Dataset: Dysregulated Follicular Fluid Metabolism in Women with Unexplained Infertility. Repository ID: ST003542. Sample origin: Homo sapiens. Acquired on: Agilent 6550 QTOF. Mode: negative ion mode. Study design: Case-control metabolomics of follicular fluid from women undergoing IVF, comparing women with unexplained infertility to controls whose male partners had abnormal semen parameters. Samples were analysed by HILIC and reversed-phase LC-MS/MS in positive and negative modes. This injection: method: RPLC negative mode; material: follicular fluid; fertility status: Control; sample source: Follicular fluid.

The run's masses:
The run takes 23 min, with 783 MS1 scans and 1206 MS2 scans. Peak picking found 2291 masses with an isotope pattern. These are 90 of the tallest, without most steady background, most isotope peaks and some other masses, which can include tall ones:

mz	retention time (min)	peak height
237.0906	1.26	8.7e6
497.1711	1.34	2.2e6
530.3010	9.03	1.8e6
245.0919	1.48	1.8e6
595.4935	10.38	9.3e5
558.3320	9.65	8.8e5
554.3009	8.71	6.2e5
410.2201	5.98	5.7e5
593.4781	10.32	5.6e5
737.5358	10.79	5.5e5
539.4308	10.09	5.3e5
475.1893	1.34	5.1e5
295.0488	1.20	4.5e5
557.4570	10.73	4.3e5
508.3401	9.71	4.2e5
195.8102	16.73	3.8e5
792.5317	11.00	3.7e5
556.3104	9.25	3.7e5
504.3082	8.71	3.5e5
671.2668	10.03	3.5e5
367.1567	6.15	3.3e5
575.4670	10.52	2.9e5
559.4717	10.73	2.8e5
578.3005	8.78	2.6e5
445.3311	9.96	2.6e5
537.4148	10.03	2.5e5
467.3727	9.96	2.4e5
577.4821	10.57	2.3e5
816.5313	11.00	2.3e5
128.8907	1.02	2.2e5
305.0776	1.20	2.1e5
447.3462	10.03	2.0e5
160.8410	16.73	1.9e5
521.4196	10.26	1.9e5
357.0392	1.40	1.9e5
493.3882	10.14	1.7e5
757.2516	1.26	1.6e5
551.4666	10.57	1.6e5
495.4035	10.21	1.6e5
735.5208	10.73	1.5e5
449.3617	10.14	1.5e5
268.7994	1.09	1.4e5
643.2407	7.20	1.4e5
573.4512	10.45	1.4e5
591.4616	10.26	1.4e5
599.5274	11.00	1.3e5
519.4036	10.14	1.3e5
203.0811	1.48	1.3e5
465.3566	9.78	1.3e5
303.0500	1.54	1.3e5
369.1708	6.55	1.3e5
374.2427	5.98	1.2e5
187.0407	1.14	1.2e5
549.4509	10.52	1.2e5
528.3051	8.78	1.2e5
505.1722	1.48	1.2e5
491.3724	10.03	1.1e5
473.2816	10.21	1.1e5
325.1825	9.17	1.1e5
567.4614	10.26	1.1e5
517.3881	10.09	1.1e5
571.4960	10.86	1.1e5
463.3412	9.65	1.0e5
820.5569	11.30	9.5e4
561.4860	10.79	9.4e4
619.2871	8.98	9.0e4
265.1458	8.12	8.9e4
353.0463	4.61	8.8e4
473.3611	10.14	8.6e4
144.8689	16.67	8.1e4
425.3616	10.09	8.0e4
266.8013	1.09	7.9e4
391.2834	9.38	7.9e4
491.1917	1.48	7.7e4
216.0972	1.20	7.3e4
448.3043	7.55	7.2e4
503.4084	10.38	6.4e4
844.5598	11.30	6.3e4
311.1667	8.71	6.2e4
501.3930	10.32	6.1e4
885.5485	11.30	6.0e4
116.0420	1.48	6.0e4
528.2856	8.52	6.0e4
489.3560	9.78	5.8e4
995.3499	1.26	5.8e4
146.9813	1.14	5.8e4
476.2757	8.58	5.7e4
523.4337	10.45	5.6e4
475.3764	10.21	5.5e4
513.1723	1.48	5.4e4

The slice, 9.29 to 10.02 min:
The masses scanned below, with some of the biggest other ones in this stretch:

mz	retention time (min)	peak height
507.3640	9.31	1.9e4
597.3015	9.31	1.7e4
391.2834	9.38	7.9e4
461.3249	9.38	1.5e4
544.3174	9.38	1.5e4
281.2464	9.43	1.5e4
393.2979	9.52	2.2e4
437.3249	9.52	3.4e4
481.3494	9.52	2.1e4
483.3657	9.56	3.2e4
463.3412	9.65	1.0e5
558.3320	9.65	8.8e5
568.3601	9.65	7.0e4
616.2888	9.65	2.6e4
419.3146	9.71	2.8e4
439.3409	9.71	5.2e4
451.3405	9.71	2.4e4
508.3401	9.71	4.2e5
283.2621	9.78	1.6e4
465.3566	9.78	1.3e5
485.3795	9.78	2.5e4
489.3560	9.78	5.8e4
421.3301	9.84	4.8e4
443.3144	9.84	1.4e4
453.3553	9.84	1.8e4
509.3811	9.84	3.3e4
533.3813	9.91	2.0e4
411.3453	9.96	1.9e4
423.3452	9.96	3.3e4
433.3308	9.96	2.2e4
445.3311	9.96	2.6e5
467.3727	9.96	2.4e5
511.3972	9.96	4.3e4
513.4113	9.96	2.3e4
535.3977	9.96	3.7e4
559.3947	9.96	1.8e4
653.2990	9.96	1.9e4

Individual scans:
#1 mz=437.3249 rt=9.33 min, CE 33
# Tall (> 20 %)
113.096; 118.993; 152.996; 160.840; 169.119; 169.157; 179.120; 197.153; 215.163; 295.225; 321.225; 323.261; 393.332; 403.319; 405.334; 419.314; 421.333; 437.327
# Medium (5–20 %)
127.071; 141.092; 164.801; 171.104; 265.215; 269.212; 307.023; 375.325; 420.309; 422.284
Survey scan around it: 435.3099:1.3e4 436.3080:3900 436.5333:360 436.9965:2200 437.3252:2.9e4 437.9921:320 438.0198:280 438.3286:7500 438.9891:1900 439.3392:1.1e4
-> Tentative composition C26H45O5-.

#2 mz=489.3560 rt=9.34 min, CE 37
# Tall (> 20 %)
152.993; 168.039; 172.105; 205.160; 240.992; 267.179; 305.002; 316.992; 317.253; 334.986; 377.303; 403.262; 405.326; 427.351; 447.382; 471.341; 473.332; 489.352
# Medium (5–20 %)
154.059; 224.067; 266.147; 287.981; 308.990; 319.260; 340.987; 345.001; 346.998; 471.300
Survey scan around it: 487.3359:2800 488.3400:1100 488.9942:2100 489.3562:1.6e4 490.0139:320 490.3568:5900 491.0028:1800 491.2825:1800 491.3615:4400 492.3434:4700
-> Tentative composition C30H49O5-. Much of the strong signal is not assigned to this ion.

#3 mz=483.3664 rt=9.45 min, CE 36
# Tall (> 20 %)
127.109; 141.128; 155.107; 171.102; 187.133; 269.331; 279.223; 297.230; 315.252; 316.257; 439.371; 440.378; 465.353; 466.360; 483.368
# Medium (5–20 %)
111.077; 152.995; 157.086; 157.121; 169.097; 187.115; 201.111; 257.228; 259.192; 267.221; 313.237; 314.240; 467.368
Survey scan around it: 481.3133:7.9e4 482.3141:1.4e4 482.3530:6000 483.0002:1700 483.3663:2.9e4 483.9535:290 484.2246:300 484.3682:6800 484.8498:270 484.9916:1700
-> Tentative composition C28H51O6-.

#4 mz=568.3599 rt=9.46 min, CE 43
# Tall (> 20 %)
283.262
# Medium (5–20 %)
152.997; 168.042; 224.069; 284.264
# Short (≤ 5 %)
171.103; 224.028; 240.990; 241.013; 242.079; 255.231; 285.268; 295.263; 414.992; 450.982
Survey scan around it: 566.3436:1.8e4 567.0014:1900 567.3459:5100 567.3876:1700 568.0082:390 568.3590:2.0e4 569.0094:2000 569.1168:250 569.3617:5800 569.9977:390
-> [M+HCOO]- of LPC 18:0, C26H54NO7P.
Assigned peaks:
168.042 C4H11NO4P-
224.069 C14H10NO2-
255.231 C16H31O2-
283.262 C18H35O2-
295.263 C19H35O2-

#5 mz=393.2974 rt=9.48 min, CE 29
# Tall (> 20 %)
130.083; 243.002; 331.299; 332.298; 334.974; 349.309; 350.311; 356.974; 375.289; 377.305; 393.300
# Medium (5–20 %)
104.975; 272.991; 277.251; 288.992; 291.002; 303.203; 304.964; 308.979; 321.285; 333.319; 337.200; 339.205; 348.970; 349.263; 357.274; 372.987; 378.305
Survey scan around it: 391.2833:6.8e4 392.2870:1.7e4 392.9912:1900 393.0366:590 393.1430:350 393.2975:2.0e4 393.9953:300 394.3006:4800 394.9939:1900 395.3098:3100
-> Tentative composition C24H41O4-. Much of the strong signal is not assigned to this ion.

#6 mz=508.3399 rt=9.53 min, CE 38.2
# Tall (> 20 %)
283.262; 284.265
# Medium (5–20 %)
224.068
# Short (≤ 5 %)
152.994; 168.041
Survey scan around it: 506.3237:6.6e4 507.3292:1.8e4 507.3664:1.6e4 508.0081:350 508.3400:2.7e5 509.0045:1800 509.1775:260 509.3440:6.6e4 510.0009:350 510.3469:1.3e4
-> Ranked ion formulas (unconfirmed): C25H51NO7P-, score 0.38.

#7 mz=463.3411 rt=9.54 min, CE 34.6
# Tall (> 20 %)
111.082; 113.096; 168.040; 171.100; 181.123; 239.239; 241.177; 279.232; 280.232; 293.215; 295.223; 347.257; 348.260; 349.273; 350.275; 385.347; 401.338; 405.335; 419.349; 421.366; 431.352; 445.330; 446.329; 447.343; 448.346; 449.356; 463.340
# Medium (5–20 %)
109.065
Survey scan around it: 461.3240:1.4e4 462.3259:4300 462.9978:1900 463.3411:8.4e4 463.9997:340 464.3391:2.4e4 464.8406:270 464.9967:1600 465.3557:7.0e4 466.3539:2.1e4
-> Tentative composition C28H47O5-. Much of the strong signal is not assigned to this ion.

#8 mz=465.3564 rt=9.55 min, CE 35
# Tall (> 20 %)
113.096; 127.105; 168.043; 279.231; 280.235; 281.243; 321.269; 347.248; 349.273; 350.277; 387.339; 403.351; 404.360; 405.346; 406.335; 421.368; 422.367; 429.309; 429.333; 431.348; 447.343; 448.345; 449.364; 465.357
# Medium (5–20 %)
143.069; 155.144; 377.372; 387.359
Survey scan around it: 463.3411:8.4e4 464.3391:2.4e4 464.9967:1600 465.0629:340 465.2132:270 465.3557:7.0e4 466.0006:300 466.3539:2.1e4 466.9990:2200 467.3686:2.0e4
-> Tentative composition C28H49O5-. A better scan would help confirm this. Much of the strong signal is not assigned to this ion.

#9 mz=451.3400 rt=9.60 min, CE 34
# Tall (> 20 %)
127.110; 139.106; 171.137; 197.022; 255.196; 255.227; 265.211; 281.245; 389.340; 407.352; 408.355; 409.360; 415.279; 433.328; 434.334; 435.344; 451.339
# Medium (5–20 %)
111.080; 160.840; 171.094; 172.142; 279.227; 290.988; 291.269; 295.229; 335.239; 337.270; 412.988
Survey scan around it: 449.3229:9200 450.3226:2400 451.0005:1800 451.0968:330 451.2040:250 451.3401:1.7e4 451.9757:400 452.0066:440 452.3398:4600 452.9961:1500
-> Ion formula C27H47O5-; adduct and structure open.

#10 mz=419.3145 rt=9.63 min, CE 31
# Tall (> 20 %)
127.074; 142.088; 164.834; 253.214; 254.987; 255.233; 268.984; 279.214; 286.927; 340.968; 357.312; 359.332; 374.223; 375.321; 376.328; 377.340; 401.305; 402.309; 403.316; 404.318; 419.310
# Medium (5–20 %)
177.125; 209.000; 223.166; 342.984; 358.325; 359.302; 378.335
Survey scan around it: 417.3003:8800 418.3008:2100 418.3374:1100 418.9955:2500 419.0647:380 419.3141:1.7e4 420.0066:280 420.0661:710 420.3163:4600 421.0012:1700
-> Ion formula C26H43O4-; adduct and structure open. Much of the strong signal is not assigned to this ion.

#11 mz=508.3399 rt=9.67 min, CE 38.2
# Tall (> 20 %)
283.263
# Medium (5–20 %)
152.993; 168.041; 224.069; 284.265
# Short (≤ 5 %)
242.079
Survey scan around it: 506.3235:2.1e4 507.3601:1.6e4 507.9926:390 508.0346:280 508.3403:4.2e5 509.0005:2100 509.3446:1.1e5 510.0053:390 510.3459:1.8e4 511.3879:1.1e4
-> Tentatively CCCCCCCCCCCCCCCCCC(=O)OCC(O)COP(=O)(O)OCCN(C)C or a related isomer (C25H52NO7P, [M-H]-). Class: Glycerophospholipids.
Assigned peaks:
168.041 C4H11NO4P-
283.263 C18H35O2-
Structure candidates for C25H52NO7P [M-H]-, most likely first:
CCCCCCCCCCCCCCCCCC(=O)OCC(O)COP(=O)(O)OCCN(C)C 29%
none of these 71%

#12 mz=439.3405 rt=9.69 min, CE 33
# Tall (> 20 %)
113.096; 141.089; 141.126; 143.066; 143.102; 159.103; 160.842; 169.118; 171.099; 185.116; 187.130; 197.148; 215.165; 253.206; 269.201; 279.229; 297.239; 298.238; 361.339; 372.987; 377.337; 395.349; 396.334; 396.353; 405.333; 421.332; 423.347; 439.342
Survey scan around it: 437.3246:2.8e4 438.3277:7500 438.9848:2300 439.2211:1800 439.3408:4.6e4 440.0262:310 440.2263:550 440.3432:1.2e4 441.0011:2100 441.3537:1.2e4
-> Tentative composition C26H47O5-. Another ion of the same compound would help confirm this. Much of the strong signal is not assigned to this ion.

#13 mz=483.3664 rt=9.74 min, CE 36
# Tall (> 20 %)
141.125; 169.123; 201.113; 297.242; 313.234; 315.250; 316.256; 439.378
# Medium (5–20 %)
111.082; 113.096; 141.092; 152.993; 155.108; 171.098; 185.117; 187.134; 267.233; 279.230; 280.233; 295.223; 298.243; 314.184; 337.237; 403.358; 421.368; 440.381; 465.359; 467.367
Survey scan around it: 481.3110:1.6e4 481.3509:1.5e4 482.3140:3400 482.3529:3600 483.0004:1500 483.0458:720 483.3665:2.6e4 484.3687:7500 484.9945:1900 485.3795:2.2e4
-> Tentative composition C28H51O6-. Another ion of the same compound would help confirm this.
Assigned peaks:
113.096 C7H13O-
141.092 C8H13O2-
169.123 C10H17O2-
185.117 C10H17O3-
279.230 C18H31O2-
297.242 C18H33O3-
315.250 C18H35O4-
337.237 C20H33O4-
421.368 C27H49O3- (CH2O3 lost)
439.378 C27H51O4- (CO2 lost)

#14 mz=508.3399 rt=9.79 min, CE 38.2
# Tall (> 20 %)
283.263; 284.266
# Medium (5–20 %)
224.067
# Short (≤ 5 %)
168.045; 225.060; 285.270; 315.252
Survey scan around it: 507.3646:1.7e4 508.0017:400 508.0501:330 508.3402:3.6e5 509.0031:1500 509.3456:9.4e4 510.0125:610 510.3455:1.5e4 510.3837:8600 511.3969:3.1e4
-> Tentative composition C25H51NO7P-. Another ion of the same compound would help confirm this.
Assigned peaks:
224.067 C7H15NO5P-
283.263 C18H35O2-
315.252 C18H35O4-

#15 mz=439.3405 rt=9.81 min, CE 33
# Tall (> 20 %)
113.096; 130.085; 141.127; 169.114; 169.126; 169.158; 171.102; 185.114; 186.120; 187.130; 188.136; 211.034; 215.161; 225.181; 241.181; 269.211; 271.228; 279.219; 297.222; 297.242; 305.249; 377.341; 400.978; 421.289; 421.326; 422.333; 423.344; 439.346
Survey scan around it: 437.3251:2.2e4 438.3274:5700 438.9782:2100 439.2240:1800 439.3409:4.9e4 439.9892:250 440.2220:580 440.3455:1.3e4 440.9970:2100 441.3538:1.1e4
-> Low-mass fragments fit 171.102 C9H15O3-, 113.096 C7H13O-.

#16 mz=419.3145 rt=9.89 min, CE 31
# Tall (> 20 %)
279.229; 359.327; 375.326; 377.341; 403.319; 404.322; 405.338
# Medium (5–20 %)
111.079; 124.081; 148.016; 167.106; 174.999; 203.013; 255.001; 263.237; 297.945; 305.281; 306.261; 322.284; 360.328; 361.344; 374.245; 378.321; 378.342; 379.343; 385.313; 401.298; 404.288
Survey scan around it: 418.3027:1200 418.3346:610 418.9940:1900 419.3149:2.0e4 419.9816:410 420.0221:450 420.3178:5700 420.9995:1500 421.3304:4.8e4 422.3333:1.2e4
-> Tentative composition C26H43O4-. Much of the strong signal is not assigned to this ion.

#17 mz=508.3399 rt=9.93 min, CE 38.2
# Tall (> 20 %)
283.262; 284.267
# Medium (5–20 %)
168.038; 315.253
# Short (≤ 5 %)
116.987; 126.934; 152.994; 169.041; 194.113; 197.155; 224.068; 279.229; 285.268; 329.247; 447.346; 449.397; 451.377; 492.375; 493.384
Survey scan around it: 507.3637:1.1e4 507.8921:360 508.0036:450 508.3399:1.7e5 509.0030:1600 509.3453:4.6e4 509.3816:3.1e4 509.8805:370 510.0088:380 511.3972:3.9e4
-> Tentative composition C25H51NO7P-. Another ion of the same compound would help confirm this.
Assigned peaks:
152.994 C3H6O5P-
224.068 C7H15NO5P-
283.262 C18H35O2-
315.253 C18H35O4-

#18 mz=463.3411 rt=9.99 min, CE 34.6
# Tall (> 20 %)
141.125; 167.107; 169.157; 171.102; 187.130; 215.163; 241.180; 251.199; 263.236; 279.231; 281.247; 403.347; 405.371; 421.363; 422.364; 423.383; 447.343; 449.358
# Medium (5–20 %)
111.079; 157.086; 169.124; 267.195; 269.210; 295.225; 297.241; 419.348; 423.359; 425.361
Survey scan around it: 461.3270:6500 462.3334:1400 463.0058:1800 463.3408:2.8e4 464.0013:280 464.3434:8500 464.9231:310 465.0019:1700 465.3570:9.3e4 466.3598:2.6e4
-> Low-mass fragments fit 171.102 C9H15O3-.

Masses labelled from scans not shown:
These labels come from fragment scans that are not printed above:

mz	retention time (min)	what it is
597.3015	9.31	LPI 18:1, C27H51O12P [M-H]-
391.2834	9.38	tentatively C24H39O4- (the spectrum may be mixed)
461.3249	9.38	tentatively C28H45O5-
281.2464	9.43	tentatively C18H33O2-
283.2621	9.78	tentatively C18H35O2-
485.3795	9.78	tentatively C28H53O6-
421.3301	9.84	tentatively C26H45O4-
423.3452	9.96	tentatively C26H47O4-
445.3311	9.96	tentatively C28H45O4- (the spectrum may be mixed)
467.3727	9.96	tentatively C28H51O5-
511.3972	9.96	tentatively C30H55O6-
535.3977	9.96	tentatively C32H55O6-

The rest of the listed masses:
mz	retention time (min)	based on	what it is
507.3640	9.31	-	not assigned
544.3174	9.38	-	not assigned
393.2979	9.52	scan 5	tentatively C24H41O4- (the spectrum may be mixed)
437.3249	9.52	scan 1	tentatively C26H45O5-
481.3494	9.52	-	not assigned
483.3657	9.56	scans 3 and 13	tentatively C28H51O6-
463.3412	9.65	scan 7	tentatively C28H47O5- (the spectrum may be mixed)
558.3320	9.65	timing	probably [M+Cl]- of the molecule that gives 568.3601 (LPC 18:0)
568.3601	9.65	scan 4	LPC 18:0, C26H54NO7P [M+HCOO]-
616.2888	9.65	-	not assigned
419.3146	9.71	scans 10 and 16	probably C26H43O4- (the spectrum may be mixed)
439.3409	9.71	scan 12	tentatively C26H47O5- (the spectrum may be mixed)
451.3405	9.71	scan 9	probably C27H47O5-
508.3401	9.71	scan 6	not assigned
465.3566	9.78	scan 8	tentatively C28H49O5- (the spectrum may be mixed)
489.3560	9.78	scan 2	tentatively C30H49O5- (the spectrum may be mixed)
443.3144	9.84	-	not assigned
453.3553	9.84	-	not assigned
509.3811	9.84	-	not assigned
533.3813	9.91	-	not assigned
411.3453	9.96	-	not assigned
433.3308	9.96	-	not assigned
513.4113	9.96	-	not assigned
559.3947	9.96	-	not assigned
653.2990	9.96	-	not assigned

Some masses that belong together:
- At 9.65 min, 2 masses probably come from one molecule, LPC 18:0 (C26H54NO7P): 568.3601 [M+HCOO]- and 558.3320 [M+Cl]-.